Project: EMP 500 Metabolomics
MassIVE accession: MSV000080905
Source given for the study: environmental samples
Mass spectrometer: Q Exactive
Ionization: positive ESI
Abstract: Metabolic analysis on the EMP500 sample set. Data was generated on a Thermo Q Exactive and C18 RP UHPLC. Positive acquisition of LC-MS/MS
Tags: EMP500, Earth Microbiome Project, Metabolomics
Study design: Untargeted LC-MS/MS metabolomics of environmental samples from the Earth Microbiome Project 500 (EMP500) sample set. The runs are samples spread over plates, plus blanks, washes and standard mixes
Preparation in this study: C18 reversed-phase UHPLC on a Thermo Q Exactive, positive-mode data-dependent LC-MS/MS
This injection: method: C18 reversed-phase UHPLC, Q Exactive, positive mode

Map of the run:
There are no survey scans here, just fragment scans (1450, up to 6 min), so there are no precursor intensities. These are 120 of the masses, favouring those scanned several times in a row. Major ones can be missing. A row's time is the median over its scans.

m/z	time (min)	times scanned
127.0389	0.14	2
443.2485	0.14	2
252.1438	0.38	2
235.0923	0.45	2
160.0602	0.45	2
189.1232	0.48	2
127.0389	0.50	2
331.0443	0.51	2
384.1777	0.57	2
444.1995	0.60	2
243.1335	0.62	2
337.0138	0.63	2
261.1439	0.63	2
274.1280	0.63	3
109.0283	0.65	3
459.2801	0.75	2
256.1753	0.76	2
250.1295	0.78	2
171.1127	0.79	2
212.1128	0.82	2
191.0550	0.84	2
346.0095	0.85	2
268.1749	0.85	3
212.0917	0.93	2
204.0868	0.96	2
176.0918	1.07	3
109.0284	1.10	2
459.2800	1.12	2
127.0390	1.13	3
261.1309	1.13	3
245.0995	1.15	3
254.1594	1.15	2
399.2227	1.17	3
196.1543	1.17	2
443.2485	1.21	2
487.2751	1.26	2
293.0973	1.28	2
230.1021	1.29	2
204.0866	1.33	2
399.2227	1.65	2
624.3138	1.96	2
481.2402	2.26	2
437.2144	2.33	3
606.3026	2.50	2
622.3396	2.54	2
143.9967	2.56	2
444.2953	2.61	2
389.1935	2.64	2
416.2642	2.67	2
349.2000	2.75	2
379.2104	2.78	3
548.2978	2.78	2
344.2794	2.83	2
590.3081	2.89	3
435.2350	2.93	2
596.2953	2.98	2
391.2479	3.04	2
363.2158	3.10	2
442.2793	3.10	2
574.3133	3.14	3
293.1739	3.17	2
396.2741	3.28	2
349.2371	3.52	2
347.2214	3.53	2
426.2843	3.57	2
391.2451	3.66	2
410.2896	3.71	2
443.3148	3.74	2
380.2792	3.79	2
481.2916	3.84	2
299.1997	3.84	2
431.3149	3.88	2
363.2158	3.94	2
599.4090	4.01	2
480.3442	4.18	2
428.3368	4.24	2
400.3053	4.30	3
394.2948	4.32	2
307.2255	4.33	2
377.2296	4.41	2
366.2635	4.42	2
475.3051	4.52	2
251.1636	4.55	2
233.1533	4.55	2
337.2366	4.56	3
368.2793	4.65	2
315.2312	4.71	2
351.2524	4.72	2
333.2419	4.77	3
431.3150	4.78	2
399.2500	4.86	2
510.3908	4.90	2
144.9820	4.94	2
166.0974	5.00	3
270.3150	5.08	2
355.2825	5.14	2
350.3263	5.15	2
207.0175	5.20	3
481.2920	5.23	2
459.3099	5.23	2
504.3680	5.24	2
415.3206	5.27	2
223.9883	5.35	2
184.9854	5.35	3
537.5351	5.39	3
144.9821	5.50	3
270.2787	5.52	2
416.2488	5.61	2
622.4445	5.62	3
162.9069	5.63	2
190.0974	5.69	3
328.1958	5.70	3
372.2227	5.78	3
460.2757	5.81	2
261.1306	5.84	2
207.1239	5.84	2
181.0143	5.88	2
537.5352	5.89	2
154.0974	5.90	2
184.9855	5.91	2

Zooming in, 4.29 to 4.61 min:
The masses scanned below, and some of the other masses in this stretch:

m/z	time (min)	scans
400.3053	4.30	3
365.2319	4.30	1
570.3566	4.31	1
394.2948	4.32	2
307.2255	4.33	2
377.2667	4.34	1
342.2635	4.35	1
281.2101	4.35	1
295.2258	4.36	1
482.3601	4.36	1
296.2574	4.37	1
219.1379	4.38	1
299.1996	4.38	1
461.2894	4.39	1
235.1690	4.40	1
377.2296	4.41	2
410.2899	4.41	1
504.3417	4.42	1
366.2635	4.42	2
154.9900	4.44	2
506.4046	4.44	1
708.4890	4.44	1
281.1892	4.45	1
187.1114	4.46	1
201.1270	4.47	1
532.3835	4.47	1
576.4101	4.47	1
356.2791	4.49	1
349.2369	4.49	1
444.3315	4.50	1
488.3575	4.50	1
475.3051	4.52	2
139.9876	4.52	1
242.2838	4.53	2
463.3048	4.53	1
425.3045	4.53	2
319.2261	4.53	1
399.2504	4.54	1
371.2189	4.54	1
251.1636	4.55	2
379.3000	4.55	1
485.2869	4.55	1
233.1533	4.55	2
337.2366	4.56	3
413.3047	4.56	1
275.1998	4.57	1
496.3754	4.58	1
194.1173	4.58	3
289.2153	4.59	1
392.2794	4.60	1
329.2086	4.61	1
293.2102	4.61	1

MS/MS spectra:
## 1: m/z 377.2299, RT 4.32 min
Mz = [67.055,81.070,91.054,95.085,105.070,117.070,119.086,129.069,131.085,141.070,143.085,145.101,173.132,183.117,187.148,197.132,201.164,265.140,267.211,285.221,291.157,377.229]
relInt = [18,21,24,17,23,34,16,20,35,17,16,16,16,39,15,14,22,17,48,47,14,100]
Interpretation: Ion formula probably C20H34NaO5+. Another ion of the same compound would help confirm this. Confidence 0.77.
Annotated peaks: 67.055: C5H7+; 81.070: C6H9+; 91.054: C7H7+; 95.085: C7H11+; 105.070: C8H9+; 117.070: C9H9+; 119.086: C9H11+; 129.069: C10H9+; 131.085: C10H11+; 141.070: C11H9+; 143.085: C11H11+; 145.101: C11H13+; 173.132: C13H17+; 183.117: C14H15+; 187.148: C14H19+; 197.132: C15H17+; 201.164: C15H21+; 265.140: C13H22NaO4+; 285.221: C20H29O+; 291.157: C15H24NaO4+ (C5H10O lost); 377.229: precursor

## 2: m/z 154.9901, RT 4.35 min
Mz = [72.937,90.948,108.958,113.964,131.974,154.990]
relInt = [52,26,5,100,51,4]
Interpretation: Reads as inorganic or metal-containing ion. Confidence 0.80.

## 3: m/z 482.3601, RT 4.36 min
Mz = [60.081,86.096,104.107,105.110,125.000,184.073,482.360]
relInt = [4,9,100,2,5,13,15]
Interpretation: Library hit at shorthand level: LPC O-16:0 | C24H52NO6P | [M+H]+. Class: ether lysophosphatidylcholine.
Annotated peaks: 60.081: C3H10N+; 86.096: C5H12N+; 104.107: C5H14NO+; 125.000: C2H6O4P+; 184.073: C5H15NO4P+; 482.360: precursor

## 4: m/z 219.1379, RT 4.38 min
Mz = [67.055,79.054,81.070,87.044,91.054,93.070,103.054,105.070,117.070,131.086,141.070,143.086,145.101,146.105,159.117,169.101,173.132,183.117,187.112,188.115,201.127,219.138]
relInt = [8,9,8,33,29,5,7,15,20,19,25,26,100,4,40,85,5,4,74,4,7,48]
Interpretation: Composition C14H19O2+; not identified further. Confidence 1.00.
Annotated peaks: 67.055: C5H7+; 79.054: C6H7+; 81.070: C6H9+; 87.044: C4H7O2+; 91.054: C7H7+; 93.070: C7H9+; 103.054: C8H7+; 105.070: C8H9+; 117.070: C9H9+; 131.086: C10H11+ (C4H8O2 lost); 141.070: C11H9+; 143.086: C11H11+ (C3H8O2 lost); 145.101: C11H13+ (C3H6O2 lost); 159.117: C12H15+ (C2H4O2 lost); 169.101: C13H13+; 173.132: C13H17+ (CH2O2 lost); 187.112: C13H15O+ (CH4O lost); 201.127: C14H17O+ (H2O lost); 219.138: precursor

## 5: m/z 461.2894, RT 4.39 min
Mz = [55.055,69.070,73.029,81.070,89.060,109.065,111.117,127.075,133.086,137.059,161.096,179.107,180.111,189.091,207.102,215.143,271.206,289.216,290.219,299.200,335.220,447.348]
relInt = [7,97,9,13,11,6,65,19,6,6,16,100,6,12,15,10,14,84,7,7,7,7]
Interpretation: Ion formula probably C27H41O6+. Confidence 0.76.
Annotated peaks: 55.055: C4H7+; 69.070: C5H9+; 73.029: C3H5O2+; 81.070: C6H9+; 109.065: C7H9O+; 111.117: C8H15+; 127.075: C7H11O2+; 137.059: C8H9O2+; 161.096: C11H13O+; 179.107: C11H15O2+; 189.091: C12H13O2+; 207.102: C12H15O3+; 215.143: C15H19O+; 271.206: C19H27O+; 289.216: C19H29O2+; 299.200: C20H27O2+; 335.220: C20H31O4+

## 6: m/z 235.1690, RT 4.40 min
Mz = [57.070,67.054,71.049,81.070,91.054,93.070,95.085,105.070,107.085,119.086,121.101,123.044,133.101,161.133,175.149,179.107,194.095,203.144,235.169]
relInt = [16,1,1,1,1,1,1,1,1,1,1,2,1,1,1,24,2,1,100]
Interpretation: Likely 3,5-Ditert-butyl-4-hydroxybenzaldehyde, CC(C)(C)c1cc(C=O)cc(C(C)(C)C)c1O (C15H22O2, [M+H]+). Confidence 0.86.
Annotated peaks: 57.070: C4H9+; 67.054: C5H7+; 81.070: C6H9+; 91.054: C7H7+ benzyl/tropylium; 119.086: C9H11+; 123.044: C7H7O2+; 179.107: C11H15O2+ (C4H8 lost); 235.169: precursor
Structure candidates for C15H22O2 [M+H]+, most likely first: 86% 3,5-Ditert-butyl-4-hydroxybenzaldehyde, CC(C)(C)c1cc(C=O)cc(C(C)(C)C)c1O; 6% 3,5-Di-tert-butylsalicylaldehyde, CC(C)(C)c1cc(C=O)c(O)c(C(C)(C)C)c1; 8% something else

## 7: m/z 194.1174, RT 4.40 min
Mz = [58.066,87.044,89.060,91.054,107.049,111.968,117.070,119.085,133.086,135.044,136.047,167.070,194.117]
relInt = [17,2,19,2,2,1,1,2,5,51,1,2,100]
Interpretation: Composition C11H16NO2+; not identified further. Confidence 1.00.
Annotated peaks: 58.066: C3H8N+; 87.044: C4H7O2+; 107.049: C7H7O+ (C4H9NO lost); 135.044: C8H7O2+ (C3H9N lost); 194.117: precursor
Structure candidates for C11H16NO2 [M]+, most likely first: 15% (4-carboxyphenyl)methyl-trimethylazanium, C[N+](C)(C)Cc1ccc(C(=O)O)cc1; 85% something else

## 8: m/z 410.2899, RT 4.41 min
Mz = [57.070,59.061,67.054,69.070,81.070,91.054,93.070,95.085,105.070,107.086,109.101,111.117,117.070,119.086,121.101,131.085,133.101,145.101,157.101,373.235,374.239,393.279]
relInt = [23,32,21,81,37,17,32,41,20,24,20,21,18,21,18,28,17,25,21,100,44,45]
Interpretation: Ion C23H40NO5+, likely [M+NH4]+ of C23H36O5; structure open. Confidence 0.84.
Annotated peaks: 57.070: C4H9+; 67.054: C5H7+; 69.070: C5H9+; 81.070: C6H9+; 91.054: C7H7+; 93.070: C7H9+; 95.085: C7H11+; 105.070: C8H9+; 107.086: C8H11+; 109.101: C8H13+; 111.117: C8H15+; 117.070: C9H9+; 119.086: C9H11+; 121.101: C9H13+; 131.085: C10H11+; 133.101: C10H13+; 145.101: C11H13+; 157.101: C12H13+
Structure candidates for C23H36O5 [M+NH4]+, most likely first: 8% CCCC1(C(O)CC=CC2C(O)CC(=O)C2CC=CCCCC(=O)O)CCC1; 7% CCCCC1(C(O)C=CC2C(O)CC(=O)C2CC=CCCCC(=O)O)CCC1; 5% CCCCC(C)(C)C(O)C=CC1C(CC=CCCCC(=O)O)C2OC1C1OC21; 4% CC(C)=CCC(C)(C)C(O)C=CC1C(O)CC(=O)C1CC=CCCCC(=O)O; 76% something else

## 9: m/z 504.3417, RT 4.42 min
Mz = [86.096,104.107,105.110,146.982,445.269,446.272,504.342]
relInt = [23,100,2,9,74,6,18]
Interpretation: Comes out with scan 3, and the two masses fit one molecule, C24H52NO6P, as [M+H]+ there and [M+Na]+ here. A weak lead: LPC O-16:0, C24H52NO6P, [M+Na]+. Confidence 0.64.
Annotated peaks: 86.096: C5H12N+; 104.107: C5H14NO+; 146.982: C2H5NaO4P+; 445.269: C21H43NaO6P+ (C3H9N lost); 504.342: precursor

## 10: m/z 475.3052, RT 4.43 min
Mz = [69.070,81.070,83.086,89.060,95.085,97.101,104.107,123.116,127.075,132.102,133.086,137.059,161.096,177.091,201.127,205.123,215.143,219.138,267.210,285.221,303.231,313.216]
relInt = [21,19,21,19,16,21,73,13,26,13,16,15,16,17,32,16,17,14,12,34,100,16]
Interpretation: Ion C28H43O6+, likely [M+H]+ of C28H42O6; structure open. Confidence 0.77.
Annotated peaks: 69.070: C5H9+; 81.070: C6H9+; 83.086: C6H11+; 95.085: C7H11+; 97.101: C7H13+; 123.116: C9H15+; 127.075: C7H11O2+; 137.059: C8H9O2+; 161.096: C11H13O+; 177.091: C11H13O2+; 201.127: C14H17O+; 205.123: C13H17O2+; 215.143: C15H19O+; 219.138: C14H19O2+; 267.210: C20H27+; 285.221: C20H29O+; 303.231: C20H31O2+; 313.216: C21H29O2+

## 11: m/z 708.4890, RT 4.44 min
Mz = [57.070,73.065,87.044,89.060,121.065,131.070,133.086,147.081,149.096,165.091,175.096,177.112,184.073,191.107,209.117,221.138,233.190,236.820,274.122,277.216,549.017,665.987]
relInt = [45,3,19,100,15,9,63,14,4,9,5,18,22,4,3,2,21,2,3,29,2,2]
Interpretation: [M+NH4]+ of C36H66O12; best candidate, uncertain: Octoxynol-11, CC(C)(C)CC(C)(C)c1ccc(OCCOCCOCCOCCOCCOCCOCCOCCOCCOCCOCCO)cc1. Confidence 0.63. Class: Benzene and substituted derivatives.
Annotated peaks: 57.070: C4H9+; 87.044: C4H7O2+; 89.060: C4H9O2+; 121.065: C8H9O+; 131.070: C6H11O3+; 133.086: C6H13O3+; 147.081: C10H11O+; 165.091: C10H13O2+; 175.096: C8H15O4+; 177.112: C8H17O4+; 233.190: C16H25O+; 277.216: C18H29O2+
Structure candidates for C36H66O12 [M+NH4]+, most likely first: 63% Octoxynol-11, CC(C)(C)CC(C)(C)c1ccc(OCCOCCOCCOCCOCCOCCOCCOCCOCCOCCOCCO)cc1; 5% CCCCCCCCc1ccc(OCCOCCOCCOCCOCCOCCOCCOCCOCCOCCOCCO)cc1; 32% something else

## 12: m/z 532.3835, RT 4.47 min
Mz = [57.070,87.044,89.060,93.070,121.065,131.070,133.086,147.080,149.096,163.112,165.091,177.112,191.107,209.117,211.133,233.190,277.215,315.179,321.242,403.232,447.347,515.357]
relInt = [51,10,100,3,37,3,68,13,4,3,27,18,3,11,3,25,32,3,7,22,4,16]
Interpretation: Likely CC(C)(C)CC(C)(C)c1ccc(OCCOCCOCCOCCOCCOCCOCCO)cc1 (C28H50O8, [M+NH4]+). Confidence 0.77. Class: Benzene and substituted derivatives.
Annotated peaks: 57.070: C4H9+; 87.044: C4H7O2+; 121.065: C8H9O+; 147.080: C10H11O+; 149.096: C10H13O+; 165.091: C10H13O2+; 209.117: C12H17O3+; 233.190: C16H25O+; 277.215: C18H29O2+; 403.232: C20H35O8+; 515.357: C28H51O8+ (NH3 lost)
Structure candidates for C28H50O8 [M+NH4]+, most likely first: 77% CC(C)(C)CC(C)(C)c1ccc(OCCOCCOCCOCCOCCOCCOCCO)cc1; 23% something else

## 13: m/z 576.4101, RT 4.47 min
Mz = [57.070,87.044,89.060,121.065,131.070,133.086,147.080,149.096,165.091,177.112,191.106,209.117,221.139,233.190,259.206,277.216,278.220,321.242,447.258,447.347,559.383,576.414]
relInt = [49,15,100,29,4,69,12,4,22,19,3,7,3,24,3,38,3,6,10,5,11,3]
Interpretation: [M+NH4]+ of C30H54O9; best candidate, uncertain: Anapoe-X-114, CC(C)(C)CC(C)(C)c1ccc(OCCOCCOCCOCCOCCOCCOCCOCCO)cc1. Confidence 0.54.
Annotated peaks: 57.070: C4H9+; 87.044: C4H7O2+; 89.060: C4H9O2+; 121.065: C8H9O+; 131.070: C6H11O3+; 133.086: C6H13O3+; 147.080: C10H11O+; 149.096: C10H13O+; 165.091: C10H13O2+; 177.112: C8H17O4+; 209.117: C12H17O3+; 233.190: C16H25O+; 277.216: C18H29O2+; 447.258: C22H39O9+; 447.347: C28H47O4+; 559.383: C30H55O9+ (NH3 lost); 576.414: precursor
Structure candidates for C30H54O9 [M+NH4]+, most likely first: 54% Anapoe-X-114, CC(C)(C)CC(C)(C)c1ccc(OCCOCCOCCOCCOCCOCCOCCOCCO)cc1; 11% CCCCCCCCc1ccc(OCCOCCOCCOCCOCCOCCOCCOCCO)cc1; 35% something else

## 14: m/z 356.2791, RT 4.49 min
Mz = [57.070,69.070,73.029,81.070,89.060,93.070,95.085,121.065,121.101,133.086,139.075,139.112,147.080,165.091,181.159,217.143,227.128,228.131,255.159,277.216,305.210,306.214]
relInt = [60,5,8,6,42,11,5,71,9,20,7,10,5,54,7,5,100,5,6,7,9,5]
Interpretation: Likely CC(C)(C)CC(C)(C)c1ccc(OCCOCCOCCO)cc1 (C20H34O4, [M+NH4]+). Confidence 0.71. Class: Benzene and substituted derivatives.
Annotated peaks: 57.070: C4H9+; 69.070: C5H9+; 73.029: C3H5O2+; 81.070: C6H9+; 93.070: C7H9+; 95.085: C7H11+; 121.065: C8H9O+; 121.101: C9H13+; 139.075: C8H11O2+; 139.112: C9H15O+; 147.080: C10H11O+; 165.091: C10H13O2+; 181.159: C12H21O+; 217.143: C11H21O4+; 227.128: C12H19O4+; 255.159: C14H23O4+; 277.216: C18H29O2+
Structure candidates for C20H34O4 [M+NH4]+, most likely first: 71% CC(C)(C)CC(C)(C)c1ccc(OCCOCCOCCO)cc1; 29% something else

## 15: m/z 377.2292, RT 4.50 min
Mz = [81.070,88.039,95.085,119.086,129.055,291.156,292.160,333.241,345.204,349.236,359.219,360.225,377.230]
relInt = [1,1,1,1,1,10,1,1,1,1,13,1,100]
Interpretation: Ion C20H34NaO5+, likely [M+Na]+ of C20H34O5; structure open. Confidence 0.99.
Annotated peaks: 81.070: C6H9+; 95.085: C7H11+; 291.156: C15H24NaO4+ (C5H10O lost); 333.241: C19H34NaO3+ (CO2 lost); 345.204: C19H30NaO4+ (CH4O lost); 349.236: C19H34NaO4+ (CO lost); 359.219: C20H32NaO4+ (H2O lost); 377.230: precursor

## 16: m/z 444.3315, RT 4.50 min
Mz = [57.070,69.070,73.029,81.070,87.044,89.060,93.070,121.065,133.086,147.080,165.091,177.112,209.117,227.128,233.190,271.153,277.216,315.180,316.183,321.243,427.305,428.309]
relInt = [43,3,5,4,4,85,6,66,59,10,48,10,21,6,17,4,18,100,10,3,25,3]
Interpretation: Likely CC(C)(C)CC(C)(C)c1ccc(OCCOCCOCCOCCOCCO)cc1 (C24H42O6, [M+NH4]+). Confidence 0.77. Class: Benzene and substituted derivatives.
Annotated peaks: 57.070: C4H9+; 73.029: C3H5O2+; 81.070: C6H9+; 93.070: C7H9+; 121.065: C8H9O+; 147.080: C10H11O+; 165.091: C10H13O2+; 209.117: C12H17O3+; 227.128: C12H19O4+; 233.190: C16H25O+; 315.180: C16H27O6+; 427.305: C24H43O6+ (NH3 lost)
Structure candidates for C24H42O6 [M+NH4]+, most likely first: 77% CC(C)(C)CC(C)(C)c1ccc(OCCOCCOCCOCCOCCO)cc1; 23% something else

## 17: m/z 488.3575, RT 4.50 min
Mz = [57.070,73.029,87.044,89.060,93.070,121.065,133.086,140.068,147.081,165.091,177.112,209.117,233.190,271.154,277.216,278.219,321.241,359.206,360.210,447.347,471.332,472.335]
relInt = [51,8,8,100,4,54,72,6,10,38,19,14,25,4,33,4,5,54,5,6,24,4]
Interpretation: Likely CC(C)(C)CC(C)(C)c1ccc(OCCOCCOCCOCCOCCOCCO)cc1 (C26H46O7, [M+NH4]+). Confidence 0.78. Class: Benzene and substituted derivatives.
Annotated peaks: 57.070: C4H9+; 73.029: C3H5O2+; 87.044: C4H7O2+; 93.070: C7H9+; 121.065: C8H9O+; 147.081: C10H11O+; 165.091: C10H13O2+; 209.117: C12H17O3+; 233.190: C16H25O+; 271.154: C14H23O5+; 359.206: C18H31O7+; 471.332: C26H47O7+ (NH3 lost)
Structure candidates for C26H46O7 [M+NH4]+, most likely first: 78% CC(C)(C)CC(C)(C)c1ccc(OCCOCCOCCOCCOCCOCCO)cc1; 22% something else

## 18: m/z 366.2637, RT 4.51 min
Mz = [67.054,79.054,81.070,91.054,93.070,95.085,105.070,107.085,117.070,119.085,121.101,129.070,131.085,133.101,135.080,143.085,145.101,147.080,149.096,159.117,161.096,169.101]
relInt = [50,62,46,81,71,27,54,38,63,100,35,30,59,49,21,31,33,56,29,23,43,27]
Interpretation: Composition C21H36NO4+; not identified further. Confidence 1.00.
Annotated peaks: 67.054: C5H7+; 79.054: C6H7+; 81.070: C6H9+; 91.054: C7H7+; 93.070: C7H9+; 95.085: C7H11+; 105.070: C8H9+; 107.085: C8H11+; 117.070: C9H9+; 119.085: C9H11+; 121.101: C9H13+; 129.070: C10H9+; 131.085: C10H11+; 133.101: C10H13+; 135.080: C9H11O+; 143.085: C11H11+; 145.101: C11H13+; 147.080: C10H11O+; 149.096: C10H13O+; 159.117: C12H15+; 161.096: C11H13O+; 169.101: C13H13+

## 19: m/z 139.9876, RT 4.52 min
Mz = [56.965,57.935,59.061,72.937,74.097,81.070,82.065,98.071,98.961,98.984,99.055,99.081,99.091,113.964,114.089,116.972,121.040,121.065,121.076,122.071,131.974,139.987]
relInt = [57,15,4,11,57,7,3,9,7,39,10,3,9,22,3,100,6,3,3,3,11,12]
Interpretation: Reads as inorganic or metal-containing ion. Confidence 0.80.

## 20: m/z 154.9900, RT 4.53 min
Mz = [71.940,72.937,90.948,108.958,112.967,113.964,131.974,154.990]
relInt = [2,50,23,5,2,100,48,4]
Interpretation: Reads as inorganic or metal-containing ion. Confidence 0.80.

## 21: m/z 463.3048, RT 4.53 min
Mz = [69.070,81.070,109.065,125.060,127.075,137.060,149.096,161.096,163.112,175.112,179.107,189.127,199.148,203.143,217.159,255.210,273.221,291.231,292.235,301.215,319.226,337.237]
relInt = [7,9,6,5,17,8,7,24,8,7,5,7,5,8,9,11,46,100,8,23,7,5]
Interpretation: Ion C27H43O6+, likely [M+H]+ of C27H42O6; structure open. Confidence 0.83.
Annotated peaks: 69.070: C5H9+; 81.070: C6H9+; 109.065: C7H9O+; 125.060: C7H9O2+; 127.075: C7H11O2+; 137.060: C8H9O2+; 149.096: C10H13O+; 161.096: C11H13O+; 163.112: C11H15O+; 175.112: C12H15O+; 179.107: C11H15O2+; 189.127: C13H17O+; 199.148: C15H19+; 203.143: C14H19O+; 217.159: C15H21O+; 255.210: C19H27+; 273.221: C19H29O+; 291.231: C19H31O2+; 301.215: C20H29O2+; 319.226: C20H31O3+; 337.237: C20H33O4+

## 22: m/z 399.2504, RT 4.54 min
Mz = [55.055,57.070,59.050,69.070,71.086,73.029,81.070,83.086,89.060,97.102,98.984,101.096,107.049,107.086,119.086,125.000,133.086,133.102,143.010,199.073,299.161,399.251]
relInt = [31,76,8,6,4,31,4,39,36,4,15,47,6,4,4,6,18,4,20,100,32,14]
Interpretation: [M+H]+ of C18H39O7P: Tri(butoxyethyl)phosphate, CCCCOCCOP(=O)(OCCOCCCC)OCCOCCCC. Confidence 0.93. Class: Organic phosphoric acids and derivatives.
Annotated peaks: 55.055: C4H7+; 57.070: C4H9+; 59.050: C3H7O+; 69.070: C5H9+; 73.029: C3H5O2+; 81.070: C6H9+; 83.086: C6H11+; 89.060: C4H9O2+; 97.102: C7H13+; 98.984: H4O4P+; 101.096: C6H13O+; 107.049: C7H7O+; 107.086: C8H11+; 125.000: C2H6O4P+; 133.086: C6H13O3+; 133.102: C10H13+; 143.010: C2H8O5P+; 199.073: C6H16O5P+; 299.161: C12H28O6P+; 399.251: precursor
Structure candidates for C18H39O7P [M+H]+, most likely first: 93% Tri(butoxyethyl)phosphate, CCCCOCCOP(=O)(OCCOCCCC)OCCOCCCC; 7% something else

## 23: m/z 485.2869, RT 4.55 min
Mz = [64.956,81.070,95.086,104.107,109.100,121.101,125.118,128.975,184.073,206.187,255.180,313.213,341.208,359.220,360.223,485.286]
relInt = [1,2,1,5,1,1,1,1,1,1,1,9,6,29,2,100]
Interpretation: Appears at about the same time as scan 21, and together they fit one molecule, C27H42O6, as [M+H]+ there and [M+Na]+ here. So this ion is probably C27H42NaO6+.
Annotated peaks: 81.070: C6H9+; 95.086: C7H11+; 313.213: C19H30NaO2+; 341.208: C20H30NaO3+; 359.220: C20H32NaO4+; 485.286: precursor

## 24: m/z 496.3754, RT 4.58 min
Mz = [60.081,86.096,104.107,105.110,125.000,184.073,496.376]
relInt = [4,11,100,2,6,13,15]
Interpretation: Probably LPC O-17:0, C25H54NO6P, as [M+H]+. Confidence 0.80.
Annotated peaks: 60.081: C3H10N+; 86.096: C5H12N+; 104.107: C5H14NO+; 125.000: C2H6O4P+; 184.073: C5H15NO4P+; 496.376: precursor

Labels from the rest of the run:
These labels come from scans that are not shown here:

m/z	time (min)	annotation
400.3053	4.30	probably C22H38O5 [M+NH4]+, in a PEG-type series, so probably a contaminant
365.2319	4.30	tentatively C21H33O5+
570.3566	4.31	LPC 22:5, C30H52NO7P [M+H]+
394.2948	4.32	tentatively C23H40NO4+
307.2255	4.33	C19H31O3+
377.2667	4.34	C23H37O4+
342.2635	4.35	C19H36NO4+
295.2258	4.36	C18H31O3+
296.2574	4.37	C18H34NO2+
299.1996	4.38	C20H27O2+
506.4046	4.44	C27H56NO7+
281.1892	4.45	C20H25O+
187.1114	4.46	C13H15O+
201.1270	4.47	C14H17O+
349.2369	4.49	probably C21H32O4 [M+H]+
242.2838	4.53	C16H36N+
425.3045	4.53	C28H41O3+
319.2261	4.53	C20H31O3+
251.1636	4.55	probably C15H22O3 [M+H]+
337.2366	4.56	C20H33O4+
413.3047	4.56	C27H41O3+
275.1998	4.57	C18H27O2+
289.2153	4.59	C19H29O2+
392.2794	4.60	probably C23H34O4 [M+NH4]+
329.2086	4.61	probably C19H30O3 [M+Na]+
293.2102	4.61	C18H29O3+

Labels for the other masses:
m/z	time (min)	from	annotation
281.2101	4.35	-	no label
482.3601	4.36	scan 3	putatively LPC O-16:0, C24H52NO6P [M+H]+
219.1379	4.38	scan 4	C14H19O2+
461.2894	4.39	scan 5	tentatively C27H41O6+
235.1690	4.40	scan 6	likely 3,5-Ditert-butyl-4-hydroxybenzaldehyde, C15H22O2 [M+H]+, usually a lab contaminant
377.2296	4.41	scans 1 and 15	probably C20H34O5 [M+Na]+
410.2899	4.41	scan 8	probably C23H36O5 [M+NH4]+
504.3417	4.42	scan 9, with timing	probably [M+Na]+ of the molecule that gives 482.3601 (putatively LPC O-16:0)
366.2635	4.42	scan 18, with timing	probably [M+NH4]+ of the molecule that gives 349.2369 (C21H32O4)
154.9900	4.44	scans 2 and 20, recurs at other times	probably an inorganic or metal-containing ion (perhaps background, or a peak's tail)
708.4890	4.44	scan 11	tentatively Octoxynol-11, C36H66O12 [M+NH4]+, usually a lab contaminant
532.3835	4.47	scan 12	likely CC(C)(C)CC(C)(C)c1ccc(OCCOCCOCCOCCOCCOCCOCCO)cc1, C28H50O8 [M+NH4]+, usually a lab contaminant
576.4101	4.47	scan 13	tentatively Anapoe-X-114, C30H54O9 [M+NH4]+, usually a lab contaminant
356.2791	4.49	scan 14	likely CC(C)(C)CC(C)(C)c1ccc(OCCOCCOCCO)cc1, C20H34O4 [M+NH4]+, usually a lab contaminant
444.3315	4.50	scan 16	likely CC(C)(C)CC(C)(C)c1ccc(OCCOCCOCCOCCOCCO)cc1, C24H42O6 [M+NH4]+, usually a lab contaminant
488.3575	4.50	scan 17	likely CC(C)(C)CC(C)(C)c1ccc(OCCOCCOCCOCCOCCOCCO)cc1, C26H46O7 [M+NH4]+, usually a lab contaminant
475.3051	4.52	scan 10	probably C28H42O6 [M+H]+
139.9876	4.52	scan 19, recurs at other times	probably an inorganic or metal-containing ion (perhaps background, or a peak's tail)
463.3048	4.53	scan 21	probably C27H42O6 [M+H]+
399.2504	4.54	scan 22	Tri(butoxyethyl)phosphate, C18H39O7P [M+H]+, usually a lab contaminant
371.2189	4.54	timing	probably [M+Na]+ of the molecule that gives 349.2369 (C21H32O4)
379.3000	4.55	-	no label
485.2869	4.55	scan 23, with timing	probably [M+Na]+ of the molecule that gives 463.3048 (C27H42O6)
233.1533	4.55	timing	probably [M+H-H2O]+ of the molecule that gives 251.1636 (C15H22O3)
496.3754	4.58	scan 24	likely LPC O-17:0, C25H54NO6P [M+H]+
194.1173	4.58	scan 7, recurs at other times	C11H16NO2+ (perhaps background, or a peak's tail)

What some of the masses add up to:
- At 4.36 min, 2 masses probably come from one molecule, putatively LPC O-16:0 (C24H52NO6P): 482.3601 [M+H]+ and 504.3417 [M+Na]+.
- At 4.49 min, 3 masses probably come from one molecule, C21H32O4: 349.2369 [M+H]+, 371.2189 [M+Na]+ and 366.2635 [M+NH4]+.
- At 4.53 min, 2 masses probably come from one molecule, C27H42O6: 463.3048 [M+H]+ and 485.2869 [M+Na]+.
- At 4.55 min, 2 masses probably come from one molecule, C15H22O3: 251.1636 [M+H]+ and 233.1533 [M+H-H2O]+.